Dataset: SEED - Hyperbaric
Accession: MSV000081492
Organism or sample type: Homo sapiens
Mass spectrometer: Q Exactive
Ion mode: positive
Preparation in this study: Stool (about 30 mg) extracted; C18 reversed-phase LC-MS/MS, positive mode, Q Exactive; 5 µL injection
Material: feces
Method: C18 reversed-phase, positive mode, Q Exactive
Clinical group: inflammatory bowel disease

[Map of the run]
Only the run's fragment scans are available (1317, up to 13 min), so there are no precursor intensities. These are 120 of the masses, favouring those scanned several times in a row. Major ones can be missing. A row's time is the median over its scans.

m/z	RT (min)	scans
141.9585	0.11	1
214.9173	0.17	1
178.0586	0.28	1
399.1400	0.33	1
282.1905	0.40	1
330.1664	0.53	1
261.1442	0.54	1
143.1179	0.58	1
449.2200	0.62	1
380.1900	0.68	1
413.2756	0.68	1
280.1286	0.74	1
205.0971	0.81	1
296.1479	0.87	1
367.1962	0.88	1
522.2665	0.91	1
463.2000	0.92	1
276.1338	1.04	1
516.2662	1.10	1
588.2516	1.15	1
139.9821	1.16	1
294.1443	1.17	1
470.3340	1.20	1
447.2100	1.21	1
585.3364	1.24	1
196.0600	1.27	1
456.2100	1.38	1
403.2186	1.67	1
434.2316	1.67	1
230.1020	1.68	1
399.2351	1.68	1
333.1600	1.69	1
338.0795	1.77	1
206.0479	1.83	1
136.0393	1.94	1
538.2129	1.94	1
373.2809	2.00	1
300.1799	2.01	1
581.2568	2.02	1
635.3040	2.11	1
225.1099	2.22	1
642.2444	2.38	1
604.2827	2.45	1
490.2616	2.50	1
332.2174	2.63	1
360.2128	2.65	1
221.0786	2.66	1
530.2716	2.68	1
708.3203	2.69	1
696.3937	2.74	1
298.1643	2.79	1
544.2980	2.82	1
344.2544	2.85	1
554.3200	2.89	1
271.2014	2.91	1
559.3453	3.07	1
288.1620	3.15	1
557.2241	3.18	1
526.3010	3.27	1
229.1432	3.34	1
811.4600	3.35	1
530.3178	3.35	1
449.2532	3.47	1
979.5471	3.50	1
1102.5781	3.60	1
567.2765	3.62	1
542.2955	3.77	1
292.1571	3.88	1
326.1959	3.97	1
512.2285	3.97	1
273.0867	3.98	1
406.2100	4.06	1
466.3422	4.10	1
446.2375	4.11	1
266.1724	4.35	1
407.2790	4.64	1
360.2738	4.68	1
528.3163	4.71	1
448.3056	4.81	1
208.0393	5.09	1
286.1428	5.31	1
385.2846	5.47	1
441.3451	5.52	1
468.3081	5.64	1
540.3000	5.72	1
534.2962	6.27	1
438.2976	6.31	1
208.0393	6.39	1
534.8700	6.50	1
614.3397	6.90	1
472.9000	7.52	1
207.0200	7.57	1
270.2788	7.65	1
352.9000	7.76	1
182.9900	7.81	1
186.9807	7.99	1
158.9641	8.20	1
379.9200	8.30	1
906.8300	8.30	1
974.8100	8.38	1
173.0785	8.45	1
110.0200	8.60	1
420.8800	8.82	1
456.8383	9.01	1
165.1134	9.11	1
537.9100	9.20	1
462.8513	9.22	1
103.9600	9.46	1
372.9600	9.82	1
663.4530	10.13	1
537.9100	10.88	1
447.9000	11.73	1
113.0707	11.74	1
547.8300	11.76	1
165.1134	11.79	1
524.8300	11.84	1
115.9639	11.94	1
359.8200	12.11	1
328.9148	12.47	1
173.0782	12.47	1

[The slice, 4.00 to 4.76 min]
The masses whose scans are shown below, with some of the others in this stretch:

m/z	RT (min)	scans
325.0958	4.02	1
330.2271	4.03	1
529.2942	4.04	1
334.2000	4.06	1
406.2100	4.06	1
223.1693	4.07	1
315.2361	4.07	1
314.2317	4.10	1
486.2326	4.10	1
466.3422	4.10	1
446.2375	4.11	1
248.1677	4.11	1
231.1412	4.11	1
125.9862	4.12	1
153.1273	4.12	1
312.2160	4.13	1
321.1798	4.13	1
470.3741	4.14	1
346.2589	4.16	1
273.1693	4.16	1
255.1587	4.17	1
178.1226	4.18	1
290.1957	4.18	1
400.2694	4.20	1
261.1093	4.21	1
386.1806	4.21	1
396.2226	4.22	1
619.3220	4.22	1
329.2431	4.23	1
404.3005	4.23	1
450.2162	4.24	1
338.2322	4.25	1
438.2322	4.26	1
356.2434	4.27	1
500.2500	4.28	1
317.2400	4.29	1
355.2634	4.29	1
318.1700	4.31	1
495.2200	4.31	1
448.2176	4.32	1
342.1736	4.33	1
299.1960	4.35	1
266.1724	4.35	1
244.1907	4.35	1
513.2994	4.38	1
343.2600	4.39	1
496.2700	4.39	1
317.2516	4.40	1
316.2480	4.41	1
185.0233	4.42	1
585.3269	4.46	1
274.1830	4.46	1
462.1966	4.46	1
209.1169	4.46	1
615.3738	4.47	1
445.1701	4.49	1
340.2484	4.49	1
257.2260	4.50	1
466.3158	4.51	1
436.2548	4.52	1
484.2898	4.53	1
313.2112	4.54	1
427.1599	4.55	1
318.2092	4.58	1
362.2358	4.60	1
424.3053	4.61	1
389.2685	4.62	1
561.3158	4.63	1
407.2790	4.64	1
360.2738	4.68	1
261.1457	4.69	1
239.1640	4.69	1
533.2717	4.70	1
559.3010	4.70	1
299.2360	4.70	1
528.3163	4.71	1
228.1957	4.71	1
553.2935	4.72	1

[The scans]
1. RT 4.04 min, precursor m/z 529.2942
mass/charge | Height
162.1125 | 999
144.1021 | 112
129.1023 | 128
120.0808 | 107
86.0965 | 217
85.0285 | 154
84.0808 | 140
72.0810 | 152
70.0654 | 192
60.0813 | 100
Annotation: Ranked ion formulas (unconfirmed): C26H45N2O7S+ 0.58. Assuming C26H45N2O7S+: fragment formulas: 162.1125 C7H16NO3+, 144.1021 C7H14NO2+, 129.1023 C6H13N2O+, 120.0808 C8H10N+, 86.0965 C5H12N+, 85.0285 C4H5O2+, 84.0808 C5H10N+, 72.0810 C4H10N+, 70.0654 C4H8N+, 60.0813 C3H10N+. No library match.

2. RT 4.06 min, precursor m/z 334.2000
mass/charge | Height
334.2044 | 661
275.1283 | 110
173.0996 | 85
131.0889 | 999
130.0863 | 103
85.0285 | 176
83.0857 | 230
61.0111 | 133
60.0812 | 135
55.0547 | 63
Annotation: Fragments with one fitting formula: 130.0863 C6H12NO2+, 85.0285 C4H5O2+, 83.0857 C6H11+, 60.0812 C3H10N+, 55.0547 C4H7+. Often a marker: 85.0285 (the acylcarnitine marker); isomers are possible. No confident formula. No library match.

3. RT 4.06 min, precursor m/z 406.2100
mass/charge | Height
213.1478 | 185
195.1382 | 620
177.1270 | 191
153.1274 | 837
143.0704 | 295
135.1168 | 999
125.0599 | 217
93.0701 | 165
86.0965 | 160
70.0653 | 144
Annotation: Fragments with one fitting formula: 153.1274 C10H17O+, 143.0704 C7H11O3+, 135.1168 C10H15+, 125.0599 C7H9O2+, 93.0701 C7H9+, 86.0965 C5H12N+, 70.0653 C4H8N+. Often a marker: 86.0965 (leucine or isoleucine immonium); isomers are possible. No confident formula. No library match.

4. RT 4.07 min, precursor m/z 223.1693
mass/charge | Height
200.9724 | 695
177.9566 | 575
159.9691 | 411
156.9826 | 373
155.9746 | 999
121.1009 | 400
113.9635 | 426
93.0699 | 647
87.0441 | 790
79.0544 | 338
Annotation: Composition C14H23O2+; not identified further. Some main peaks are unassigned, so the spectrum may be mixed.

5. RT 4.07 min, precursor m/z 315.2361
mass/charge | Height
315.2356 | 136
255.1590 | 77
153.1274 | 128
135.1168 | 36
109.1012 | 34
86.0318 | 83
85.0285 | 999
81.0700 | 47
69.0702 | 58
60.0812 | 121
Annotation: Fragments with one fitting formula: 153.1274 C10H17O+, 85.0285 C4H5O2+, 69.0702 C5H9+, 60.0812 C3H10N+. Often a marker: 85.0285 (the acylcarnitine marker); isomers are possible. No confident formula. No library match.

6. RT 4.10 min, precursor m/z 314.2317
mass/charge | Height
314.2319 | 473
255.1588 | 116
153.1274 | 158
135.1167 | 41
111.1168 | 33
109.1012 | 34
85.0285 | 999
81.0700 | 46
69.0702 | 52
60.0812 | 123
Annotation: CAR 10:1, C17H31NO4, [M+H]+; acylcarnitine by its class-specific fragments.
Assigned peaks:
- 60.0812 = C3H10N+
- 69.0702 = C5H9+
- 81.0700 = C6H9+
- 85.0285 = C4H5O2+
- 135.1167 = C10H15+
- 153.1274 = C10H17O+
- 255.1588 = C14H23O4+
- 314.2319 = C17H32NO4+ precursor

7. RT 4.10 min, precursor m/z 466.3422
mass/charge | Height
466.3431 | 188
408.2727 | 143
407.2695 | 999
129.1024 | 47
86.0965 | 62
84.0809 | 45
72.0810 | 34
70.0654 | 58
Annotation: Tentative composition C29H44N3O2+. Estimated probability 0.69.
Assigned peaks:
- 70.0654 = C4H8N+
- 84.0809 = C5H10N+
- 86.0965 = C5H12N+
- 129.1024 = C6H13N2O+
- 407.2695 = C26H35N2O2+
- 466.3431 = C29H44N3O2+ precursor

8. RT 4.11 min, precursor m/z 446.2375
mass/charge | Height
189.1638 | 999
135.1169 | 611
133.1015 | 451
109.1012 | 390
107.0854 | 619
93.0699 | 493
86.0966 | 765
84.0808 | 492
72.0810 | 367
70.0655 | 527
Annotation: Tentative composition C21H36NO9+. Estimated probability 0.57.
Assigned peaks:
- 93.0699 = C7H9+
- 107.0854 = C8H11+
- 109.1012 = C8H13+
- 133.1015 = C10H13+
- 135.1169 = C10H15+
- 189.1638 = C14H21+

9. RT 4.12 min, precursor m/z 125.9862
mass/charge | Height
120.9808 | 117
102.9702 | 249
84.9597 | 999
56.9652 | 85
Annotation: Probably not a sample metabolite as such: calcium adduct ion, CaC3H4NO2+. Estimated probability 0.65.

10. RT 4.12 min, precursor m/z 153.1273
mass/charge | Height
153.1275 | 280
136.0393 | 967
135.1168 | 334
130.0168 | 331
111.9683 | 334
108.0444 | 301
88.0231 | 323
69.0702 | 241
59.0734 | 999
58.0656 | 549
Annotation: Tentative composition C10H17O+. Some main peaks are unassigned, so the spectrum may be mixed.

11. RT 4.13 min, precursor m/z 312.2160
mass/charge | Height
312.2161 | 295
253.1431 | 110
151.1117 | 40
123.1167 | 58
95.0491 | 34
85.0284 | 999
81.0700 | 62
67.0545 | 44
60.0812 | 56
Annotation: Level 3: CAR 10:2 | C17H29NO4 | [M+H]+. Double-bond position and branching are not determined.
Assigned peaks:
- 60.0812 = C3H10N+
- 67.0545 = C5H7+
- 81.0700 = C6H9+
- 85.0284 = C4H5O2+
- 123.1167 = C9H15+
- 151.1117 = C10H15O+
- 253.1431 = C14H21O4+
- 312.2161 = C17H30NO4+ precursor

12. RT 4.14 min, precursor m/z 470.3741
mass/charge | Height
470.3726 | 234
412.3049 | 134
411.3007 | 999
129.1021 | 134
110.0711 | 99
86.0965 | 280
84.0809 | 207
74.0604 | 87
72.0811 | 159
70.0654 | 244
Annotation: Neutral losses: C3H9N to 411.3007. Fragments with one fitting formula: 129.1021 C6H13N2O+, 110.0711 C5H8N3+, 86.0965 C5H12N+, 84.0809 C5H10N+, 74.0604 C3H8NO+, 72.0811 C4H10N+, 70.0654 C4H8N+. Often a marker: 86.0965 (leucine or isoleucine immonium), 84.0809 (lysine or pipecolate immonium), 70.0654 (proline immonium); isomers are possible. Ranked ion formulas (unconfirmed): C29H48N3O2+ 0.44. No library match.

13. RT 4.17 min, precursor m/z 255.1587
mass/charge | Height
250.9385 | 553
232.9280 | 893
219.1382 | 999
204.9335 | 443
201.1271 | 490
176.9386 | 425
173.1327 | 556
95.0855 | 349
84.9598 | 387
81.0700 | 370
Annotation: Composition C14H23O4+; not identified further. Estimated probability 0.94.
Assigned peaks:
- 81.0700 = C6H9+
- 95.0855 = C7H11+
- 173.1327 = C13H17+
- 201.1271 = C14H17O+
- 219.1382 = C14H19O2+

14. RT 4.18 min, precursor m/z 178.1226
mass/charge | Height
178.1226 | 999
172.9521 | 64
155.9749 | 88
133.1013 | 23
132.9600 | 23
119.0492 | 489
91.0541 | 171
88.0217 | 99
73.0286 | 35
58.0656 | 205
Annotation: Composition C11H16NO+; not identified further. Estimated probability 1.00.
Assigned peaks:
- 58.0656 = C3H8N+
- 91.0541 = C7H7+
- 119.0492 = C8H7O+
- 133.1013 = C10H13+
- 178.1226 = C11H16NO+ precursor
Ranked candidates for C11H16NO [M]+:
- (3-formylphenyl)methyl-trimethylazanium, C[N+](C)(C)Cc1cccc(C=O)c1 34%
- (2-formylphenyl)methyl-trimethylazanium, C[N+](C)(C)Cc1ccccc1C=O 27%
- trimethyl(phenacyl)azanium, C[N+](C)(C)CC(=O)c1ccccc1 16%
- (4-formylphenyl)methyl-trimethylazanium, C[N+](C)(C)Cc1ccc(C=O)cc1 4%
- not listed 19%

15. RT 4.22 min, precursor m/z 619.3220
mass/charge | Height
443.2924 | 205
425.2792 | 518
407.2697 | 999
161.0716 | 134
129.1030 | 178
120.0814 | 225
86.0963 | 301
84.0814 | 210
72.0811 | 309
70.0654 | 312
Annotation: Fragments with one fitting formula: 120.0814 C8H10N+, 86.0963 C5H12N+, 84.0814 C5H10N+, 72.0811 C4H10N+, 70.0654 C4H8N+. Often a marker: 120.0814 (phenylalanine immonium), 86.0963 (leucine or isoleucine immonium), 84.0814 (lysine or pipecolate immonium); isomers are possible. No confident formula. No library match.

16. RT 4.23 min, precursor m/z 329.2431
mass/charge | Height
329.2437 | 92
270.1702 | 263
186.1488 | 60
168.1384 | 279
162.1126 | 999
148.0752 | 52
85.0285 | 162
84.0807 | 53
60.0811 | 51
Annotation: Tentative composition C17H33N2O4+. Estimated probability 0.68.
Assigned peaks:
- 60.0811 = C3H10N+
- 84.0807 = C5H10N+
- 85.0285 = C4H5O2+
- 148.0752 = C9H10NO+
- 162.1126 = C7H16NO3+
- 168.1384 = C10H18NO+
- 186.1488 = C10H20NO2+
- 270.1702 = C14H24NO4+
- 329.2437 = C17H33N2O4+ precursor
Ranked candidates for C17H32N2O4 [M+H]+:
- C[N+](C)(C)CC(CC(=O)[O-])OC(=O)CC1(CCN)CCCCC1 (in silico) 9%
- CCCCCCCC(=N)CC(=O)OC(CC(=O)[O-])C[N+](C)(C)C (in silico) 5%
- not listed 86%

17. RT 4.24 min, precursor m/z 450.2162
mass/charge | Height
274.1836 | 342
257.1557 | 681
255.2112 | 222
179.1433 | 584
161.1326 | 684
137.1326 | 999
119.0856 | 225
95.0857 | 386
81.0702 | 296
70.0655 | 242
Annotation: Neutral losses: C6H8O6 to 274.1836. Fragments with one fitting formula: 161.1326 C12H17+, 137.1326 C10H17+, 119.0856 C9H11+, 95.0857 C7H11+, 81.0702 C6H9+, 70.0655 C4H8N+. Often a marker: 70.0655 (proline immonium); isomers are possible. No confident formula. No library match.

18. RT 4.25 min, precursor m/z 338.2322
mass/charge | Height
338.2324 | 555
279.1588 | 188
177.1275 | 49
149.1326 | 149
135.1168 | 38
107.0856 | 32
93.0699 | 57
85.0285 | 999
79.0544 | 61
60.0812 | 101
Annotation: Lipid: CAR 12:3 (C19H31NO4, [M+H]+).
Assigned peaks:
- 60.0812 = C3H10N+
- 79.0544 = C6H7+
- 85.0285 = C4H5O2+
- 93.0699 = C7H9+
- 149.1326 = C11H17+
- 177.1275 = C12H17O+
- 279.1588 = C16H23O4+
- 338.2324 = C19H32NO4+ precursor

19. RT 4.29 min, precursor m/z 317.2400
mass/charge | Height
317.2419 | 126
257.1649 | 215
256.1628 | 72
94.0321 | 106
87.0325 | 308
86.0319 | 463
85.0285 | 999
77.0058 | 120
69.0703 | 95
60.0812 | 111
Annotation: Fragments with one fitting formula: 85.0285 C4H5O2+, 69.0703 C5H9+, 60.0812 C3H10N+. Often a marker: 85.0285 (the acylcarnitine marker); isomers are possible. No confident formula. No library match.

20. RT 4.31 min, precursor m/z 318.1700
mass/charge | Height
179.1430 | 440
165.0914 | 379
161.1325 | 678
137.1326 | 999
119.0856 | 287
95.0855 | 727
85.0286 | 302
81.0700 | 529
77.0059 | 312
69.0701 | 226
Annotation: Ranked ion formulas (unconfirmed): C18H24NO4+ 0.81. Assuming C18H24NO4+: fragment formulas: 179.1430 C12H19O+, 165.0914 C10H13O2+, 161.1325 C12H17+, 137.1326 C10H17+, 119.0856 C9H11+, 95.0855 C7H11+, 85.0286 C4H5O2+, 81.0700 C6H9+, 69.0701 C5H9+. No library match.

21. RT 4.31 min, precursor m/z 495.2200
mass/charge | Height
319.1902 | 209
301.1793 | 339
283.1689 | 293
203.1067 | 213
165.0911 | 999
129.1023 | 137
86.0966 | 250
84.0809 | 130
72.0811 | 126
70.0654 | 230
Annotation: Fragments with one fitting formula: 129.1023 C6H13N2O+, 86.0966 C5H12N+, 84.0809 C5H10N+, 72.0811 C4H10N+, 70.0654 C4H8N+. Often a marker: 86.0966 (leucine or isoleucine immonium), 70.0654 (proline immonium); isomers are possible. No confident formula. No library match.

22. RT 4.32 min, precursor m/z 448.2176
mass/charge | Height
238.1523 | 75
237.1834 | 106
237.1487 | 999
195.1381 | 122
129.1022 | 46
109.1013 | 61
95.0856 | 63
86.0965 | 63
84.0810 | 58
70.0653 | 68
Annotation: C20H34NO10+; most likely C20H30O10 as [M+NH4]+. No structure assigned. Estimated probability 0.84.
Assigned peaks:
- 95.0856 = C7H11+
- 109.1013 = C8H13+
- 195.1381 = C12H19O2+
- 237.1487 = C14H21O3+

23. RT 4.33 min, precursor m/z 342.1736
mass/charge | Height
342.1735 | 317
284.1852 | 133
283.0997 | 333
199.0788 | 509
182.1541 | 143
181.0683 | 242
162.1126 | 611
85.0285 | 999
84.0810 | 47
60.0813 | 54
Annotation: Neutral losses: C3H9N to 283.0997. Ranked ion formulas (unconfirmed): C17H28NO4S+ 0.74. If right, neutral C17H27NO4S, [M+H]+. Assuming C17H28NO4S+: fragment formulas: 284.1852 C15H26NO4+, 283.0997 C14H19O4S+, 199.0788 C10H15O2S+, 182.1541 C11H20NO+, 181.0683 C10H13OS+, 162.1126 C7H16NO3+, 85.0285 C4H5O2+, 84.0810 C5H10N+, 60.0813 C3H10N+. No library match.

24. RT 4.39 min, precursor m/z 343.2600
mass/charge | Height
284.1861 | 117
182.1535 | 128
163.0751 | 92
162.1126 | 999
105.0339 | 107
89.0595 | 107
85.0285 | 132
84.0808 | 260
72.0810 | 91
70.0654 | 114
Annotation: Neutral losses: C3H9N to 284.1861. Fragments with one fitting formula: 162.1126 C7H16NO3+, 89.0595 C4H9O2+, 85.0285 C4H5O2+, 84.0808 C5H10N+, 72.0810 C4H10N+, 70.0654 C4H8N+. Often a marker: 84.0808 (lysine or pipecolate immonium); isomers are possible. Ranked ion formulas (unconfirmed): C18H35N2O4+ 0.16. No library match.

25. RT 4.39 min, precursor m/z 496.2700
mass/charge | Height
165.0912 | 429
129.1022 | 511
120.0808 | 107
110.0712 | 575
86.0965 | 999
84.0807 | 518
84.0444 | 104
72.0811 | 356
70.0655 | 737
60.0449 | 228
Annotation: Fragments with one fitting formula: 165.0912 C10H13O2+, 129.1022 C6H13N2O+, 120.0808 C8H10N+, 110.0712 C5H8N3+, 86.0965 C5H12N+, 84.0807 C5H10N+, 84.0444 C4H6NO+, 72.0811 C4H10N+, 70.0655 C4H8N+, 60.0449 C2H6NO+. Often a marker: 110.0712 (histidine immonium), 86.0965 (leucine or isoleucine immonium), 84.0807 (lysine or pipecolate immonium); isomers are possible. Ranked ion formulas (unconfirmed): C30H34N5O2+ 0.11. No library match.

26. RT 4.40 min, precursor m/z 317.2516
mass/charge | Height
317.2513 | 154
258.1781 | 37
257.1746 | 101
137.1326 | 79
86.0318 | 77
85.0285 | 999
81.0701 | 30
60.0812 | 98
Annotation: Composition C17H34NO4+; not identified further. Estimated probability 0.92. Class: Fatty Acyls. The selected precursor is its M+1 isotope peak.

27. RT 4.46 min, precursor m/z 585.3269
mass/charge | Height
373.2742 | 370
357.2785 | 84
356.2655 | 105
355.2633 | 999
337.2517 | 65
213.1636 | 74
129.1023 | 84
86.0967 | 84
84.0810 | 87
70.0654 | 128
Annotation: Fragments with one fitting formula: 129.1023 C6H13N2O+, 86.0967 C5H12N+, 84.0810 C5H10N+, 70.0654 C4H8N+. No confident formula. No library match.

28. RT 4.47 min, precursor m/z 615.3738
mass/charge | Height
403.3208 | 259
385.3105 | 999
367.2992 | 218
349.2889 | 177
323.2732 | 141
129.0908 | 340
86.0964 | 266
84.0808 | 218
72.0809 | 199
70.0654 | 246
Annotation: Fragments with one fitting formula: 129.0908 C7H13O2+, 86.0964 C5H12N+, 84.0808 C5H10N+, 72.0809 C4H10N+, 70.0654 C4H8N+. Often a marker: 86.0964 (leucine or isoleucine immonium), 84.0808 (lysine or pipecolate immonium), 70.0654 (proline immonium); isomers are possible. No confident formula. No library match.

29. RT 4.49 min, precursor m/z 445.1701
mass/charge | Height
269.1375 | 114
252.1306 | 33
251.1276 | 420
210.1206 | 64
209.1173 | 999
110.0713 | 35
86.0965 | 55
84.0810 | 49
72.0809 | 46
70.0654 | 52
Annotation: C20H29O11+; most likely C20H28O11 as [M+H]+. No structure assigned. Estimated probability 0.90.
Assigned peaks:
- 209.1173 = C12H17O3+
- 251.1276 = C14H19O4+
- 269.1375 = C14H21O5+
Ranked candidates for C20H28O11 [M+H]+:
- CCCCCc1oc(CCC(=O)OC2OC(C(=O)O)C(O)C(O)C2O)c(C(=O)O)c1C (in silico) 11%
- not listed 89%

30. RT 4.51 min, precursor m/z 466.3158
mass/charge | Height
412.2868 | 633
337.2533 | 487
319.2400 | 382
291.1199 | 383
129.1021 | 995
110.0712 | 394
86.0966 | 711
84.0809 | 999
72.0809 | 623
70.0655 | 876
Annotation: [M+H]+ of C26H43NO6; a weak lead is glycocholic acid, CC(CCC(=O)NCC(=O)O)C1CCC2C3C(O)CC4CC(O)CCC4(C)C3CC(O)C12C or something close to it. Estimated probability 0.58.
Assigned peaks:
- 70.0655 = C4H8N+
- 72.0809 = C4H10N+
- 84.0809 = C5H10N+
- 86.0966 = C5H12N+
- 337.2533 = C24H33O+

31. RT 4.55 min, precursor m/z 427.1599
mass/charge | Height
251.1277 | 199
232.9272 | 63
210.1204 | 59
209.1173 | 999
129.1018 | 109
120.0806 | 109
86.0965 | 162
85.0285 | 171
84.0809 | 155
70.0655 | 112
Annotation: Elutes with scan 29, and the two masses fit one molecule, C20H28O11, as [M+H]+ there and [M+H-H2O]+ here. Without that clue: Neutral losses: C6H8O6 to 251.1277. Fragments with one fitting formula: 120.0806 C8H10N+, 86.0965 C5H12N+, 85.0285 C4H5O2+, 84.0809 C5H10N+, 70.0655 C4H8N+. Often a marker: 86.0965 (leucine or isoleucine immonium), 84.0809 (lysine or pipecolate immonium); isomers are possible. No confident formula. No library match.

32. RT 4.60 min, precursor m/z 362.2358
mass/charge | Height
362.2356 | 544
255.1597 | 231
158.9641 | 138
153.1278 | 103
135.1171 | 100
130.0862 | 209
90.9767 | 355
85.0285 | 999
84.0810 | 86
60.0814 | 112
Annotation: Tentative composition C18H36NO4S+. Estimated probability 0.81.
Assigned peaks:
- 60.0814 = C3H10N+
- 84.0810 = C5H10N+
- 85.0285 = C4H5O2+
- 130.0862 = C6H12NO2+
- 135.1171 = C10H15+
- 153.1278 = C10H17O+
- 255.1597 = C14H23O4+
- 362.2356 = C18H36NO4S+ precursor
Ranked candidates for C18H36NO4S [M]+:
- C[N+](C)(C)CC(CC(=O)O)OC(=O)CCCCCCCCCCS (in silico) 8%
- CSCCCCCCCCCC(=O)OC(CC(=O)O)C[N+](C)(C)C (in silico) 8%
- not listed 84%

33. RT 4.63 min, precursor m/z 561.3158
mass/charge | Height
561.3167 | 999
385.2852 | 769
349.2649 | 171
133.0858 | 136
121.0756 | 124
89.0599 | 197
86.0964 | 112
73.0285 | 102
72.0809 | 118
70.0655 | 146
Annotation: Neutral losses: C6H8O6 to 385.2852. Fragments with one fitting formula: 133.0858 C6H13O3+, 121.0756 C7H9N2+, 89.0599 C4H9O2+, 86.0964 C5H12N+, 73.0285 C3H5O2+, 72.0809 C4H10N+, 70.0655 C4H8N+. Often a marker: 133.0858 (polyethylene glycol unit), 89.0599 (polyethylene glycol unit), 70.0655 (proline immonium); isomers are possible. Ranked ion formulas (unconfirmed): C30H45N2O8+ 0.24. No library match.

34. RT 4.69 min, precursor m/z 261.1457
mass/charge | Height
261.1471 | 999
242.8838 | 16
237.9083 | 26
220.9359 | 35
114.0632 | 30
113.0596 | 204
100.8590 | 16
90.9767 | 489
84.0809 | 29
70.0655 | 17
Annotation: Composition C14H22NaO3+; not identified further. Another ion of the same compound would help confirm this.

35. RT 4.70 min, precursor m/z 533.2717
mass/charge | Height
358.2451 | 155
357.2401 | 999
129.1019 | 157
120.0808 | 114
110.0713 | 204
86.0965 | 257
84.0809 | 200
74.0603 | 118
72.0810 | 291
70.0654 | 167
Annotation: Neutral losses: C6H8O6 to 357.2401. Fragments with one fitting formula: 129.1019 C6H13N2O+, 120.0808 C8H10N+, 110.0713 C5H8N3+, 86.0965 C5H12N+, 84.0809 C5H10N+, 74.0603 C3H8NO+, 72.0810 C4H10N+, 70.0654 C4H8N+. Often a marker: 110.0713 (histidine immonium), 86.0965 (leucine or isoleucine immonium), 84.0809 (lysine or pipecolate immonium); isomers are possible. Ranked ion formulas (unconfirmed): C25H37N6O7+ 0.16. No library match.

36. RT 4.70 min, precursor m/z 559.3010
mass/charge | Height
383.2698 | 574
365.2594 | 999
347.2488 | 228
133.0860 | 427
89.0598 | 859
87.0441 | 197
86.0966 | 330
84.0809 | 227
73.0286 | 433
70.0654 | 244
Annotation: Neutral losses: C6H8O6 to 383.2698. Ranked ion formulas (unconfirmed): C30H43N2O8+ 0.50. Assuming C30H43N2O8+: peaks explained: 383.2698 C24H35N2O2+, 365.2594 C24H33N2O+, 347.2488 C24H31N2+, 87.0441 C4H7O2+, 86.0966 C5H12N+, 84.0809 C5H10N+, 73.0286 C3H5O2+, 70.0654 C4H8N+. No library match.

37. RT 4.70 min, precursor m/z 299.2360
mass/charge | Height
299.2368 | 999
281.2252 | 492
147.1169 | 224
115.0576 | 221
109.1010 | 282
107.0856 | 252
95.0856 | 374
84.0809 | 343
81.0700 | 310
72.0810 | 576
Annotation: Neutral losses: H2O to 281.2252. Fragments with one fitting formula: 147.1169 C11H15+, 109.1010 C8H13+, 107.0856 C8H11+, 95.0856 C7H11+, 84.0809 C5H10N+, 81.0700 C6H9+, 72.0810 C4H10N+. Often a marker: 84.0809 (lysine or pipecolate immonium); isomers are possible. No confident formula. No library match.

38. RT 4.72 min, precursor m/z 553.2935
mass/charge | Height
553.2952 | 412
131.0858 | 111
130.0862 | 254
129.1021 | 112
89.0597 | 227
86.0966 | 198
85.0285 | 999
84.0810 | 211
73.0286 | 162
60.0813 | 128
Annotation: Ranked ion formulas (unconfirmed): C28H45N2O7S+ 0.51. Assuming C28H45N2O7S+: peaks explained: 131.0858 C10H11+, 130.0862 C6H12NO2+, 129.1021 C6H13N2O+, 86.0966 C5H12N+, 85.0285 C4H5O2+, 84.0810 C5H10N+, 73.0286 C3H5O2+, 60.0813 C3H10N+. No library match.

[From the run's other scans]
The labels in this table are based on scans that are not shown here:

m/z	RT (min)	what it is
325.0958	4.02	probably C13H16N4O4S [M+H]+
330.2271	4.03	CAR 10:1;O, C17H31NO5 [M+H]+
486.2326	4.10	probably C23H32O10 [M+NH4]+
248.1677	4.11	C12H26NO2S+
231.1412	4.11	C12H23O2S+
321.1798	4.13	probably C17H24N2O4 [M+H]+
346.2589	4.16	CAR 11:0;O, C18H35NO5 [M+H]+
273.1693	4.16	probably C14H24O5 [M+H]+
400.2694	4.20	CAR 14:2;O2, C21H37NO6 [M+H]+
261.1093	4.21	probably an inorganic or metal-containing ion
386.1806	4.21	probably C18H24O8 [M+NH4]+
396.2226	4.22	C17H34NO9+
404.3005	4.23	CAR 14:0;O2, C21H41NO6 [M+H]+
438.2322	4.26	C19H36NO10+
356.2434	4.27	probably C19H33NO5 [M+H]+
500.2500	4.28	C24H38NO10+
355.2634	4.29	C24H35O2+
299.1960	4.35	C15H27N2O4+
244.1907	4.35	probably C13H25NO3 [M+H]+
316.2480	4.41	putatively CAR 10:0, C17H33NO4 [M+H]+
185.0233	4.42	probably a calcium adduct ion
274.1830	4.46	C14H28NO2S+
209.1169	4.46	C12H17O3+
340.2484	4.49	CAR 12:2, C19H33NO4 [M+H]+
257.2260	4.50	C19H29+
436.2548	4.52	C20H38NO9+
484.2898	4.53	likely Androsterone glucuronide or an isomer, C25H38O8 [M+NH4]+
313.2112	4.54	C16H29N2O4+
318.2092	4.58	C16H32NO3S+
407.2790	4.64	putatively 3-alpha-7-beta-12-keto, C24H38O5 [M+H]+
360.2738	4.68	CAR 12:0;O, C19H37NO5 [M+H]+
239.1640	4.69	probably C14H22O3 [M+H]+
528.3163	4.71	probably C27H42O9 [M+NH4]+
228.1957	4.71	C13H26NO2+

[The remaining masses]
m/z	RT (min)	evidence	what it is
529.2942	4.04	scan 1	unknown
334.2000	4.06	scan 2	unknown
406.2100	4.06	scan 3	unknown
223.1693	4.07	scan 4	probably C14H23O2+ (the spectrum may be mixed)
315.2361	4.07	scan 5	unknown
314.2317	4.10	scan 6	CAR 10:1, C17H31NO4 [M+H]+
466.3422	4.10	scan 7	tentatively C29H44N3O2+
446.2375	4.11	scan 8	tentatively C21H36NO9+
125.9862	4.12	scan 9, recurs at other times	probably a calcium adduct ion (perhaps background, or a peak's tail)
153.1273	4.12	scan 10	tentatively C10H17O+ (the spectrum may be mixed)
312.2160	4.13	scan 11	CAR 10:2, C17H29NO4 [M+H]+
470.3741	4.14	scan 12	unknown
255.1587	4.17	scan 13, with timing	probably [M+H-H2O]+ of the molecule that gives 273.1693 (C14H24O5)
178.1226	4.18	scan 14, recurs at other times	C11H16NO+ (perhaps background, or a peak's tail)
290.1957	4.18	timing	probably [M+NH4]+ of the molecule that gives 273.1693 (C14H24O5)
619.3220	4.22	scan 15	unknown
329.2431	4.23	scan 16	tentatively C17H33N2O4+
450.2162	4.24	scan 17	unknown
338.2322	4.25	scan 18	CAR 12:3, C19H31NO4 [M+H]+
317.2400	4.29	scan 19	unknown
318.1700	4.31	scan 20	unknown
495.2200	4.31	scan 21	unknown
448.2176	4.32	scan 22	probably C20H30O10 [M+NH4]+
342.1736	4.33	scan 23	unknown
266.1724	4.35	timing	probably [M+Na]+ of the molecule that gives 244.1907 (C13H25NO3)
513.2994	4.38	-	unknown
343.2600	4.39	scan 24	unknown
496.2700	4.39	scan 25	unknown
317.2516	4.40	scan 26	perhaps an isotope peak of C17H34NO4+
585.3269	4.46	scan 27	unknown
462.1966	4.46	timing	probably [M+NH4]+ of the molecule that gives 445.1701 (C20H28O11)
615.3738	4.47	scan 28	unknown
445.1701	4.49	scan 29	probably C20H28O11 [M+H]+
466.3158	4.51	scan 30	tentatively glycocholic acid or an isomer, C26H43NO6 [M+H]+
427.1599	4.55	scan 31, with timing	probably [M+H-H2O]+ of the molecule that gives 445.1701 (C20H28O11)
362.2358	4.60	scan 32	tentatively C18H36NO4S+
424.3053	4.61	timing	probably [M+NH4]+ of the molecule that gives 407.2790 (putatively 3-alpha-7-beta-12-keto)
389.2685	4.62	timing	probably [M+H-H2O]+ of the molecule that gives 407.2790 (putatively 3-alpha-7-beta-12-keto)
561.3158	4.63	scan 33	unknown
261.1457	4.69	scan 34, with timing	probably [M+Na]+ of the molecule that gives 239.1640 (C14H22O3)
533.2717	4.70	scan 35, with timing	probably [M+Na]+ of the molecule that gives 528.3163 (C27H42O9)
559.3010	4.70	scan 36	unknown
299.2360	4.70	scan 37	unknown
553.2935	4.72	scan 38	unknown

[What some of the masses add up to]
- At 4.16 min, 3 masses probably come from one molecule, C14H24O5: 273.1693 [M+H]+, 290.1957 [M+NH4]+ and 255.1587 [M+H-H2O]+.
- At 4.35 min, 2 masses probably come from one molecule, C13H25NO3: 244.1907 [M+H]+ and 266.1724 [M+Na]+.
- At 4.49 min, 3 masses probably come from one molecule, C20H28O11: 445.1701 [M+H]+, 462.1966 [M+NH4]+ and 427.1599 [M+H-H2O]+.
- At 4.64 min, 3 masses probably come from one molecule, putatively 3-alpha-7-beta-12-keto (C24H38O5): 407.2790 [M+H]+, 424.3053 [M+NH4]+ and 389.2685 [M+H-H2O]+.
- At 4.69 min, 2 masses probably come from one molecule, C14H22O3: 239.1640 [M+H]+ and 261.1457 [M+Na]+.
- At 4.71 min, 2 masses probably come from one molecule, C27H42O9: 528.3163 [M+NH4]+ and 533.2717 [M+Na]+.